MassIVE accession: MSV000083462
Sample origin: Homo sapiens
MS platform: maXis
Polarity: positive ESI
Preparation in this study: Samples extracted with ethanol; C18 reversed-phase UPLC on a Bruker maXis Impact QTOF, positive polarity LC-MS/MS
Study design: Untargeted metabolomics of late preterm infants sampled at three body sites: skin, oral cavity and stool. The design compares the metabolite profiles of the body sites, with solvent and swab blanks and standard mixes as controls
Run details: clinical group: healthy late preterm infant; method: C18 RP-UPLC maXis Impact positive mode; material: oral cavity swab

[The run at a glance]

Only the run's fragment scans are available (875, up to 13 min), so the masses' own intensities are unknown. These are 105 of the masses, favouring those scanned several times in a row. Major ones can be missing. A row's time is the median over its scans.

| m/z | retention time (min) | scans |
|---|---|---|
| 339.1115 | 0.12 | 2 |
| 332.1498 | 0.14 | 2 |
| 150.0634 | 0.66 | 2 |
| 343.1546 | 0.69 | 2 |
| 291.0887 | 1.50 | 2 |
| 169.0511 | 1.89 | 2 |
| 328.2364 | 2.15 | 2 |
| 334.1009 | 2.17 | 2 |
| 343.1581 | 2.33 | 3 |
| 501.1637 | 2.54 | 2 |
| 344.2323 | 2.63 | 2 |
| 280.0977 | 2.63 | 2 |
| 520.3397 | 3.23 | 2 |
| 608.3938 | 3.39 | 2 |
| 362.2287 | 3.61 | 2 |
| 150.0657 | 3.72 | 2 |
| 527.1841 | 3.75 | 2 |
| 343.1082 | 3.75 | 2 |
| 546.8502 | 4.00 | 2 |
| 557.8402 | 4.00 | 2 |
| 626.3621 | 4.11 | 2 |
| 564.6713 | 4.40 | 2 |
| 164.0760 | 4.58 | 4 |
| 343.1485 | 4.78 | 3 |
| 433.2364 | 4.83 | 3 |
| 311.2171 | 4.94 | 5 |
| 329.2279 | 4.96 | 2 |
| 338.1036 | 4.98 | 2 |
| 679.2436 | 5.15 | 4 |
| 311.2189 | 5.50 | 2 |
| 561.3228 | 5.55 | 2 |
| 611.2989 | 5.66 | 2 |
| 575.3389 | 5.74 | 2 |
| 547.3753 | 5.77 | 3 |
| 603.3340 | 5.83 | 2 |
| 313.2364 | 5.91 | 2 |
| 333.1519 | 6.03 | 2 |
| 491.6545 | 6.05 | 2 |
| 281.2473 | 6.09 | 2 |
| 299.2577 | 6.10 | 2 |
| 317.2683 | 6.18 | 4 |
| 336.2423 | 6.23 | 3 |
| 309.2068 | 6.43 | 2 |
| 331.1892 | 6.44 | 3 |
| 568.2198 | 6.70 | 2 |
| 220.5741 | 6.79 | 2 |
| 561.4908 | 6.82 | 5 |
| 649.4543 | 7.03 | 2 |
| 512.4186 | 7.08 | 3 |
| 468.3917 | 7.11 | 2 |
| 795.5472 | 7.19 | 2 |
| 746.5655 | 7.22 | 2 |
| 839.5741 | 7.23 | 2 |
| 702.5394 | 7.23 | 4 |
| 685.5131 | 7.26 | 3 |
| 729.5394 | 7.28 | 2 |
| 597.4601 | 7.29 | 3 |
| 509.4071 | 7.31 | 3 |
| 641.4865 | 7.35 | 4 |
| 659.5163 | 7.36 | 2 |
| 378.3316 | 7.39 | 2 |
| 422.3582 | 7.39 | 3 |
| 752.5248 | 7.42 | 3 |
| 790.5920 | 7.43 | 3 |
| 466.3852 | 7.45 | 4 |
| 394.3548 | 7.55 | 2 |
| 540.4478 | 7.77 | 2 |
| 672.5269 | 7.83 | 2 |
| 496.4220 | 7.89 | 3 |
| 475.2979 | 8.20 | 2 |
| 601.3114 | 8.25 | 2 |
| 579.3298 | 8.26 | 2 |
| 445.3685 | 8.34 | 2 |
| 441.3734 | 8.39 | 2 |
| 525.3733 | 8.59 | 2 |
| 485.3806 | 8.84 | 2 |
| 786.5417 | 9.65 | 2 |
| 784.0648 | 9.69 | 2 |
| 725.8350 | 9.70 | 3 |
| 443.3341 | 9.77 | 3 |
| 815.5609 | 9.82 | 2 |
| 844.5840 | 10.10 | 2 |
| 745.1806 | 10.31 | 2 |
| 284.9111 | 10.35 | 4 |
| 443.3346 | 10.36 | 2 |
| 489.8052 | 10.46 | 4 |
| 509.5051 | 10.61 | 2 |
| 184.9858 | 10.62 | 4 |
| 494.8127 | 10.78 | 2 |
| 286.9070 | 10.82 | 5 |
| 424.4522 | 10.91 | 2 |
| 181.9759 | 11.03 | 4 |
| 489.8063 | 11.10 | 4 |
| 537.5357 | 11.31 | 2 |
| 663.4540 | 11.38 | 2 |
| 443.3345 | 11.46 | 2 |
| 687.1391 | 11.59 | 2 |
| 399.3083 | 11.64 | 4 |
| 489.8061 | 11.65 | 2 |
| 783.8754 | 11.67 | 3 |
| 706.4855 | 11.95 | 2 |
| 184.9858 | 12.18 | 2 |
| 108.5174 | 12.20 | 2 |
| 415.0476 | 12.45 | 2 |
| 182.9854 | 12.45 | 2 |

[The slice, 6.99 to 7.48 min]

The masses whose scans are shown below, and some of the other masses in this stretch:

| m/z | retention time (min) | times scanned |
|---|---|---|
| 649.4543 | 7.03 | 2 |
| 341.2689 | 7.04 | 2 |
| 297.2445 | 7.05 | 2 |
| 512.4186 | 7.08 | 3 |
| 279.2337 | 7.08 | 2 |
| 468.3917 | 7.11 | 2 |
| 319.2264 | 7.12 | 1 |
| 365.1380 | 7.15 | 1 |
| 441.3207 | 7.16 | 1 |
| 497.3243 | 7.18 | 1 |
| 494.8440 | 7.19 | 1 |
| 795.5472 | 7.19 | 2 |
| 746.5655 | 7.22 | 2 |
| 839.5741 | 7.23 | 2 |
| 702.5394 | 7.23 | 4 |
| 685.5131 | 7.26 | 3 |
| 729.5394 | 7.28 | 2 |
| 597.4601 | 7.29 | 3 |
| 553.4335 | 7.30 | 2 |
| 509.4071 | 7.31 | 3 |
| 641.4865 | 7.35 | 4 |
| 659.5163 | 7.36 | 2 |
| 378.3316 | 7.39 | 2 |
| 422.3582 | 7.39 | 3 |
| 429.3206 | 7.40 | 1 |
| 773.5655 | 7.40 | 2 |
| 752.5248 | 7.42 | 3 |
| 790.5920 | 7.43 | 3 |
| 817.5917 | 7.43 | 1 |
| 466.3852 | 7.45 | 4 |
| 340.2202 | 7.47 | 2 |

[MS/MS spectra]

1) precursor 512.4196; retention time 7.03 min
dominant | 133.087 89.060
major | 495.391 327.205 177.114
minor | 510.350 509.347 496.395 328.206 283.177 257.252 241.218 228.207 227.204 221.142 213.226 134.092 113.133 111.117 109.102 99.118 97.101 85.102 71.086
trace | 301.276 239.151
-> Ion formula C26H58NO8+; adduct and structure open. Likely class: Organooxygen compounds. A better scan would help confirm this.
Peak assignments: 71.086: C5H11+; 85.102: C6H13+; 89.060: C4H9O2+; 97.101: C7H13+; 99.118: C7H15+; 109.102: C8H13+; 111.117: C8H15+; 113.133: C8H17+; 133.087: C6H13O3+; 241.218: C15H29O2+; 283.177: C12H27O7+; 495.391: C26H55O8+ (loss of NH3)

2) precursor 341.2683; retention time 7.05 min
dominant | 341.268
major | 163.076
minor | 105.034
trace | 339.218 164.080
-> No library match. Candidate ion formulas, none certain: C20H37O4+ 0.85. If right, neutral C20H36O4, [M+H]+. Assuming C20H37O4+: fragment formulas: 163.076 C10H11O2+, 105.034 C7H5O+.

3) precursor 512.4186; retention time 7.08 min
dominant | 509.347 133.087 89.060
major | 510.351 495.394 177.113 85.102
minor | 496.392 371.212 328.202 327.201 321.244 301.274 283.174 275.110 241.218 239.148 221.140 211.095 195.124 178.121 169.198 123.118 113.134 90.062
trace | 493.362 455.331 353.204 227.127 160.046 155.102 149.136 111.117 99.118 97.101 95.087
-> C26H58NO8+; most likely C26H54O8 as [M+NH4]+. No structure assigned. Likely class: Organooxygen compounds.
Peak assignments: 85.102: C6H13+; 89.060: C4H9O2+; 95.087: C7H11+; 97.101: C7H13+; 99.118: C7H15+; 111.117: C8H15+; 113.134: C8H17+; 133.087: C6H13O3+; 177.113: C8H17O4+; 195.124: C8H19O5+; 211.095: C11H15O4+; 227.127: C12H19O4+; 239.148: C10H23O6+; 241.218: C15H29O2+; 283.174: C12H27O7+; 327.201: C14H31O8+ (loss of C12H27N)
Chance of each structure for C26H54O8 [M+NH4]+: 0.43 Dodecylheptaglycol, CCCCCCCCCCCCOCCOCCOCCOCCOCCOCCOCCO; 0.04 CCCCCCOCCOCCOCCOCCOCCOCCOCCOCCCCCC; 0.03 CCCCCCCC(CCCC)OCCOCCOCCOCCOCCOCCOCCO; 0.50 not listed

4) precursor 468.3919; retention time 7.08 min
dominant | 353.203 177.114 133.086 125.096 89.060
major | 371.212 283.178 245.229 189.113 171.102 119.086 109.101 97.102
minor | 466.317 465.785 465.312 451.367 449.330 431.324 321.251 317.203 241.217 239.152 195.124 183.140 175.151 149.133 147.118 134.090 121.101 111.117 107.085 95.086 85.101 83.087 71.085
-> Best ion formula, uncertain: C24H54NO7+. A better scan would help confirm this.
Peak assignments: 71.085: C5H11+; 83.087: C6H11+; 85.101: C6H13+; 95.086: C7H11+; 97.102: C7H13+; 107.085: C8H11+; 109.101: C8H13+; 111.117: C8H15+; 119.086: C9H11+; 121.101: C9H13+; 125.096: C8H13O+; 147.118: C11H15+; 149.133: C11H17+; 171.102: C9H15O3+; 189.113: C9H17O4+; 195.124: C8H19O5+; 241.217: C15H29O2+; 451.367: C24H51O7+ (loss of NH3)

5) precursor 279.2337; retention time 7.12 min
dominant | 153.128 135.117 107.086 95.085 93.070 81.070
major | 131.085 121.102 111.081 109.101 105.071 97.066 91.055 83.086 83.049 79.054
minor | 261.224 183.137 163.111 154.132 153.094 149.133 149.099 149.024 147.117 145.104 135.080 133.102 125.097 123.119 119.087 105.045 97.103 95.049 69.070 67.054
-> Best ion formula, uncertain: C18H31O2+. Likely class: Fatty Acyls. A better scan would help confirm this.
Peak assignments: 67.054: C5H7+; 69.070: C5H9+; 79.054: C6H7+; 81.070: C6H9+ (loss of C12H22O2); 83.049: C5H7O+ (loss of C13H24O); 83.086: C6H11+ (loss of C12H20O2); 91.055: C7H7+ (loss of C11H24O2); 93.070: C7H9+ (loss of C11H22O2); 95.049: C6H7O+ (loss of C12H24O); 95.085: C7H11+ (loss of C11H20O2); 97.066: C6H9O+ (loss of C12H22O); 97.103: C7H13+ (loss of C11H18O2); 105.071: C8H9+ (loss of C10H22O2); 107.086: C8H11+ (loss of C10H20O2); 109.101: C8H13+ (loss of C10H18O2); 111.081: C7H11O+ (loss of C11H20O); 119.087: C9H11+ (loss of C9H20O2); 121.102: C9H13+ (loss of C9H18O2); 125.097: C8H13O+ (loss of C10H18O); 131.085: C10H11+; 133.102: C10H13+ (loss of C8H18O2); 135.080: C9H11O+ (loss of C9H20O); 135.117: C10H15+ (loss of C8H16O2); 147.117: C11H15+ (loss of C7H16O2); 149.133: C11H17+ (loss of C7H14O2); 153.128: C10H17O+ (loss of C8H14O); 163.111: C11H15O+ (loss of C7H16O); 183.137: C11H19O2+ (loss of C7H12); 261.224: C18H29O+ (loss of H2O)

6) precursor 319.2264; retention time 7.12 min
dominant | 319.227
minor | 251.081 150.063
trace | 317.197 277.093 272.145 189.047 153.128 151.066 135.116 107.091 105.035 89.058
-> Best ion formula, uncertain: C20H31O3+. A better scan would help confirm this.

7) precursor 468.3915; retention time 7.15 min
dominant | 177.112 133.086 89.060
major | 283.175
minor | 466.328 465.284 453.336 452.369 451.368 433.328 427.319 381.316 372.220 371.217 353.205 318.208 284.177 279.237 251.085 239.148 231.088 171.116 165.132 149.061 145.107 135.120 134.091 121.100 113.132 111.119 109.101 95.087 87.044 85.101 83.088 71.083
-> Best ion formula, uncertain: C24H54NO7+. A better scan would help confirm this.
Peak assignments: 85.101: C6H13+; 87.044: C4H7O2+; 109.101: C8H13+; 113.132: C8H17+; 121.100: C9H13+; 149.061: C9H9O2+; 171.116: C13H15+; 239.148: C10H23O6+; 283.175: C12H27O7+ (loss of C12H27N)
Chance of each structure for C24H50O7 [M+NH4]+: 0.25 Hexaethylene glycol monododecyl ether, CCCCCCCCCCCCOCCOCCOCCOCCOCCOCCO; 0.75 not listed

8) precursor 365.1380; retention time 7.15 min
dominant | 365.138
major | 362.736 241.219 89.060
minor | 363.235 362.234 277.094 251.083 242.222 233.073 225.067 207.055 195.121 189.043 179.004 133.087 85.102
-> Best ion formula, uncertain: C20H22NaO5+. A better scan would help confirm this.

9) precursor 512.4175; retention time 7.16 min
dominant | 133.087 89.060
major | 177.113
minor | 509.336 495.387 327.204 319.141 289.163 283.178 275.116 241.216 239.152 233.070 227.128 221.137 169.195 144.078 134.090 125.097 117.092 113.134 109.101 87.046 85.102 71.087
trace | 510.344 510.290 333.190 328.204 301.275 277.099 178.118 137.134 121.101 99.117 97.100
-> C26H58NO8+; most likely C26H54O8 as [M+NH4]+. No structure assigned. Likely class: Organooxygen compounds.
Peak assignments: 71.087: C5H11+; 85.102: C6H13+; 89.060: C4H9O2+; 97.100: C7H13+; 99.117: C7H15+; 109.101: C8H13+; 117.092: C6H13O2+; 121.101: C9H13+; 125.097: C8H13O+; 133.087: C6H13O3+; 137.134: C10H17+; 169.195: C12H25+; 177.113: C8H17O4+; 221.137: C10H21O5+; 227.128: C12H19O4+; 241.216: C15H29O2+; 327.204: C14H31O8+ (loss of C12H27N); 495.387: C26H55O8+ (loss of NH3)
Chance of each structure for C26H54O8 [M+NH4]+: 0.28 Dodecylheptaglycol, CCCCCCCCCCCCOCCOCCOCCOCCOCCOCCOCCO; 0.05 CCCCCCCCCCC(C)OCCOCCOCCOCCOCCOCCOCCO (in silico); 0.67 not listed

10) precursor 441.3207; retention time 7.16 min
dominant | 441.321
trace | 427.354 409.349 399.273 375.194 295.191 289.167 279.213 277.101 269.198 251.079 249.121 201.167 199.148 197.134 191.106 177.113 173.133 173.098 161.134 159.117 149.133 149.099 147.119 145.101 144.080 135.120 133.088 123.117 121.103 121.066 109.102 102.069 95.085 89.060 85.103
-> Best ion formula, uncertain: C25H45O6+. The call may need more than this one scan.
Peak assignments: 95.085: C7H11+; 109.102: C8H13+; 121.066: C8H9O+; 123.117: C9H15+; 145.101: C11H13+; 149.133: C11H17+; 159.117: C12H15+; 173.098: C12H13O+; 173.133: C13H17+; 191.106: C12H15O2+; 197.134: C15H17+; 199.148: C15H19+; 289.167: C14H25O6+ (loss of C11H20); 295.191: C17H27O4+ (loss of C8H18O2); 399.273: C22H39O6+ (loss of C3H6); 441.321: C25H45O6+ (precursor)

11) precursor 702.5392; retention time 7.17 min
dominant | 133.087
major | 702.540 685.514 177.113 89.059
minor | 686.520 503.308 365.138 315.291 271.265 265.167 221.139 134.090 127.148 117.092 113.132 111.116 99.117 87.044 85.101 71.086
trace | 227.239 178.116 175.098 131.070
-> [M+NH4]+ of C35H72O12; a weak lead is CCCCCCCCCCCCCOCCOCCOCCOCCOCCOCCOCCOCCOCCOCCOCCO or something close to it. Likely class: Organooxygen compounds.
Peak assignments: 71.086: C5H11+; 85.101: C6H13+; 87.044: C4H7O2+; 89.059: C4H9O2+; 99.117: C7H15+; 111.116: C8H15+; 113.132: C8H17+; 117.092: C6H13O2+; 127.148: C9H19+; 131.070: C6H11O3+; 133.087: C6H13O3+; 177.113: C8H17O4+; 221.139: C10H21O5+; 271.265: C17H35O2+; 315.291: C19H39O3+; 503.308: C22H47O12+ (loss of C13H29N); 685.514: C35H73O12+ (loss of NH3); 702.540: C35H76NO12+ (precursor)
Chance of each structure for C35H72O12 [M+NH4]+: 0.41 CCCCCCCCCCCCCOCCOCCOCCOCCOCCOCCOCCOCCOCCOCCOCCO; 0.07 CC(C)CCCCCCCCCCOCCOCCOCCOCCOCCOCCOCCOCCOCCOCCOCCO; 0.52 not listed

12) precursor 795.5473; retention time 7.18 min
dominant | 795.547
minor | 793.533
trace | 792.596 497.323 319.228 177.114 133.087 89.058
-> Best ion formula, uncertain: C39H80NaO14+. Another ion of the same compound would help confirm this.

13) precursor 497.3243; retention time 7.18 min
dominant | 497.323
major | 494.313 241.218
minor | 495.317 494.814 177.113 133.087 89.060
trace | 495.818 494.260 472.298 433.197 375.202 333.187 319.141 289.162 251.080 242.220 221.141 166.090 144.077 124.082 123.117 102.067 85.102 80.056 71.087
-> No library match. No confident formula. Small ions: 123.117 C9H15+, 89.060 C4H9O2+, 85.102 C6H13+, 71.087 C5H11+.

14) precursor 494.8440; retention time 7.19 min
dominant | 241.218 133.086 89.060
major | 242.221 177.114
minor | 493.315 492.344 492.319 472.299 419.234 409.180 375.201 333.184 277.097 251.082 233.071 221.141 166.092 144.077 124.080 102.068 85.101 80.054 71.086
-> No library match. No confident formula. Small ions: 89.060 C4H9O2+, 85.101 C6H13+, 71.086 C5H11+.

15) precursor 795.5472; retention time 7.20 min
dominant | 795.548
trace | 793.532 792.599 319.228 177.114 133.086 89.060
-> Ion formula C39H80NaO14+; adduct and structure open. Another ion of the same compound would help confirm this.

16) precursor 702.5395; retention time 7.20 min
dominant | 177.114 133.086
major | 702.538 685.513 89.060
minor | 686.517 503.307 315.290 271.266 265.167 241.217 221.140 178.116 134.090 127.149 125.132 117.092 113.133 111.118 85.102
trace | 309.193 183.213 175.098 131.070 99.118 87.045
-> [M+NH4]+ of C35H72O12; a weak lead is CCCCCCCCCCCCCOCCOCCOCCOCCOCCOCCOCCOCCOCCOCCOCCO or something close to it. Likely class: Organooxygen compounds.
Peak assignments: 85.102: C6H13+; 87.045: C4H7O2+; 89.060: C4H9O2+; 99.118: C7H15+; 111.118: C8H15+; 113.133: C8H17+; 117.092: C6H13O2+; 125.132: C9H17+; 127.149: C9H19+; 131.070: C6H11O3+; 133.086: C6H13O3+; 177.114: C8H17O4+; 221.140: C10H21O5+; 241.217: C15H29O2+; 315.290: C19H39O3+; 503.307: C22H47O12+ (loss of C13H29N); 685.513: C35H73O12+ (loss of NH3); 702.538: C35H76NO12+ (precursor)
Chance of each structure for C35H72O12 [M+NH4]+: 0.41 CCCCCCCCCCCCCOCCOCCOCCOCCOCCOCCOCCOCCOCCOCCOCCO; 0.07 CC(C)CCCCCCCCCCOCCOCCOCCOCCOCCOCCOCCOCCOCCOCCOCCO; 0.52 not listed

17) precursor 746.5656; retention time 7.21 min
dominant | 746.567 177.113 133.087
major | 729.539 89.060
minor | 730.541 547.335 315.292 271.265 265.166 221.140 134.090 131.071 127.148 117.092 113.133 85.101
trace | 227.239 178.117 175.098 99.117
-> Best ion formula, uncertain: C37H80NO13+. A better scan would help confirm this.
Peak assignments: 85.101: C6H13+; 89.060: C4H9O2+; 99.117: C7H15+; 113.133: C8H17+; 117.092: C6H13O2+; 127.148: C9H19+; 131.071: C6H11O3+; 133.087: C6H13O3+; 175.098: C8H15O4+; 177.113: C8H17O4+; 221.140: C10H21O5+; 227.239: C15H31O+; 265.166: C12H25O6+; 271.265: C17H35O2+; 547.335: C24H51O13+ (loss of C13H29N); 729.539: C37H77O13+ (loss of NH3); 746.567: C37H80NO13+ (precursor)
Chance of each structure for C37H76O13 [M+NH4]+: 0.28 CCCCCCCCCCCCCOCCOCCOCCOCCOCCOCCOCCOCCOCCOCCOCCOCCO; 0.72 not listed

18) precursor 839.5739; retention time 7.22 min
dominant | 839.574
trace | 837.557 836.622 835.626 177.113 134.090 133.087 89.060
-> Best ion formula, uncertain: C41H84NaO15+. A better scan would help confirm this.

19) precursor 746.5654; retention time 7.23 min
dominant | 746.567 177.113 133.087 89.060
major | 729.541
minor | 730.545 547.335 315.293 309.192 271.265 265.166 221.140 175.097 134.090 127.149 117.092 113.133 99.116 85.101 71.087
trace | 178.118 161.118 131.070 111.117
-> Best ion formula, uncertain: C37H80NO13+. A better scan would help confirm this.
Peak assignments: 71.087: C5H11+; 85.101: C6H13+; 89.060: C4H9O2+; 99.116: C7H15+; 111.117: C8H15+; 113.133: C8H17+; 117.092: C6H13O2+; 127.149: C9H19+; 131.070: C6H11O3+; 133.087: C6H13O3+; 161.118: C8H17O3+; 175.097: C8H15O4+; 177.113: C8H17O4+; 221.140: C10H21O5+; 265.166: C12H25O6+; 271.265: C17H35O2+; 309.192: C14H29O7+; 547.335: C24H51O13+ (loss of C13H29N); 729.541: C37H77O13+ (loss of NH3); 746.567: C37H80NO13+ (precursor)
Chance of each structure for C37H76O13 [M+NH4]+: 0.20 CCCCCCCCCCCCCOCCOCCOCCOCCOCCOCCOCCOCCOCCOCCOCCOCCO; 0.80 not listed

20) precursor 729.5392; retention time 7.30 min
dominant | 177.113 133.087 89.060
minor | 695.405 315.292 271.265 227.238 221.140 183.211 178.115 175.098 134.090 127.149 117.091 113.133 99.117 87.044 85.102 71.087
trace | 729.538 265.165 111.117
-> [M+H]+ of C37H76O13; a weak lead is CCCCCCCCCCCCCOCCOCCOCCOCCOCCOCCOCCOCCOCCOCCOCCOCCO or something close to it. Likely class: Organooxygen compounds.
Peak assignments: 71.087: C5H11+; 85.102: C6H13+; 87.044: C4H7O2+; 89.060: C4H9O2+; 99.117: C7H15+; 111.117: C8H15+; 113.133: C8H17+; 117.091: C6H13O2+; 127.149: C9H19+; 133.087: C6H13O3+; 175.098: C8H15O4+; 177.113: C8H17O4+; 183.211: C13H27+; 221.140: C10H21O5+; 227.238: C15H31O+; 265.165: C12H25O6+; 271.265: C17H35O2+; 315.292: C19H39O3+; 729.538: C37H77O13+ (precursor)
Chance of each structure for C37H76O13 [M+H]+: 0.36 CCCCCCCCCCCCCOCCOCCOCCOCCOCCOCCOCCOCCOCCOCCOCCOCCO; 0.06 CC(C)CCCCCCCCCCOCCOCCOCCOCCOCCOCCOCCOCCOCCOCCOCCOCCO; 0.05 CCCCCCC(CCCCC)COCCOCCOCCOCCOCCOCCOCCOCCOCCOCCOCCOCCO; 0.04 CCCCCCCC(CCCCC)OCCOCCOCCOCCOCCOCCOCCOCCOCCOCCOCCOCCO; 0.49 not listed

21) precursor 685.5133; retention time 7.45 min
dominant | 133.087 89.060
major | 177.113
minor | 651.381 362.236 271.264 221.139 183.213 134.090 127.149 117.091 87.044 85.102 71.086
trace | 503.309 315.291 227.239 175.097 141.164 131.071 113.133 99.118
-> This mass peaks at the same time as that of scan 11, and together they fit one molecule, C35H72O12, as [M+NH4]+ there and [M+H]+ here. [M+H]+ of C35H72O12; a weak lead is CCCCCCCCCCCCCOCCOCCOCCOCCOCCOCCOCCOCCOCCOCCOCCO or something close to it. Likely class: Organooxygen compounds.
Peak assignments: 71.086: C5H11+; 85.102: C6H13+; 87.044: C4H7O2+; 89.060: C4H9O2+; 99.118: C7H15+; 113.133: C8H17+; 117.091: C6H13O2+; 127.149: C9H19+; 131.071: C6H11O3+; 133.087: C6H13O3+; 141.164: C10H21+; 175.097: C8H15O4+; 177.113: C8H17O4+; 221.139: C10H21O5+; 227.239: C15H31O+; 271.264: C17H35O2+; 315.291: C19H39O3+; 503.309: C22H47O12+ (loss of C13H26)
Chance of each structure for C35H72O12 [M+H]+: 0.42 CCCCCCCCCCCCCOCCOCCOCCOCCOCCOCCOCCOCCOCCOCCOCCO; 0.05 CC(C)CCCCCCCCCCOCCOCCOCCOCCOCCOCCOCCOCCOCCOCCOCCO; 0.53 not listed

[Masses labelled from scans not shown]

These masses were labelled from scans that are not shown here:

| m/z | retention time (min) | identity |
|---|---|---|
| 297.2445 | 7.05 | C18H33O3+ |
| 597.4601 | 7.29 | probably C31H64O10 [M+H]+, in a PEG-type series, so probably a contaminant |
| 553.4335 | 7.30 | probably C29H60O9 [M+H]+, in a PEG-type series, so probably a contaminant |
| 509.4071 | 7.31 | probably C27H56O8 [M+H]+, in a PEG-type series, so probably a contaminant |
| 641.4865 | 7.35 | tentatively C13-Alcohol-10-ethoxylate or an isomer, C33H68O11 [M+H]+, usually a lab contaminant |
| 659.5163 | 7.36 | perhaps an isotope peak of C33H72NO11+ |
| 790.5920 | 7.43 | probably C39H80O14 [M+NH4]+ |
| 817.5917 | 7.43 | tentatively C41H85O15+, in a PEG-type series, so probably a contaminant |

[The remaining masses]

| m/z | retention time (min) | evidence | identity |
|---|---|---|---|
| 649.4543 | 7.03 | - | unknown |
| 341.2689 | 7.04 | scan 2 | unknown |
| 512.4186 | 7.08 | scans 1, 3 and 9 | probably C26H54O8 [M+NH4]+ |
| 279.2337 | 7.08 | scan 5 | tentatively C18H31O2+ |
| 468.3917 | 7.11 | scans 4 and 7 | tentatively C24H54NO7+ |
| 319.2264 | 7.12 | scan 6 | tentatively C20H31O3+ |
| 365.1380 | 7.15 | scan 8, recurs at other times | tentatively C20H22NaO5+ (perhaps background, or a peak's tail) |
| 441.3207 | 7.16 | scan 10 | tentatively C25H45O6+ |
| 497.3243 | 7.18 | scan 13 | unknown |
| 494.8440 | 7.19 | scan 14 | unknown |
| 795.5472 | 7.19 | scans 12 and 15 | tentatively C39H80NaO14+ |
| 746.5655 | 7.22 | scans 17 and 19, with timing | probably [M+NH4]+ of the molecule that gives 729.5394 (C37H76O13), usually a lab contaminant |
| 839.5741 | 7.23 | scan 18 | tentatively C41H84NaO15+ |
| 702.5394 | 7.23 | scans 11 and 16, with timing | probably [M+NH4]+ of the molecule that gives 685.5131 (C35H72O12), usually a lab contaminant |
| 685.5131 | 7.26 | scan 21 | tentatively CCCCCCCCCCCCCOCCOCCOCCOCCOCCOCCOCCOCCOCCOCCOCCO or an isomer, C35H72O12 [M+H]+, usually a lab contaminant |
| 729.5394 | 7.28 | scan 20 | tentatively CCCCCCCCCCCCCOCCOCCOCCOCCOCCOCCOCCOCCOCCOCCOCCOCCO or an isomer, C37H76O13 [M+H]+, usually a lab contaminant |
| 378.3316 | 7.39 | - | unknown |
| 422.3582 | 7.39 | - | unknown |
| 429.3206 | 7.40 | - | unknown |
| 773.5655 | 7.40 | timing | probably [M+H]+ of the molecule that gives 790.5920 (C39H80O14) |
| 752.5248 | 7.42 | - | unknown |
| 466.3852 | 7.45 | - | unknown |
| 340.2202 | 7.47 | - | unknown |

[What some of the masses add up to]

- At 7.26 min, 2 masses probably come from one molecule, tentatively CCCCCCCCCCCCCOCCOCCOCCOCCOCCOCCOCCOCCOCCOCCOCCO or an isomer (C35H72O12), usually a lab contaminant: 685.5131 [M+H]+ and 702.5394 [M+NH4]+.
- At 7.28 min, 2 masses probably come from one molecule, tentatively CCCCCCCCCCCCCOCCOCCOCCOCCOCCOCCOCCOCCOCCOCCOCCOCCO or an isomer (C37H76O13), usually a lab contaminant: 729.5394 [M+H]+ and 746.5655 [M+NH4]+.
- At 7.43 min, 2 masses probably come from one molecule, C39H80O14: 790.5920 [M+NH4]+ and 773.5655 [M+H]+.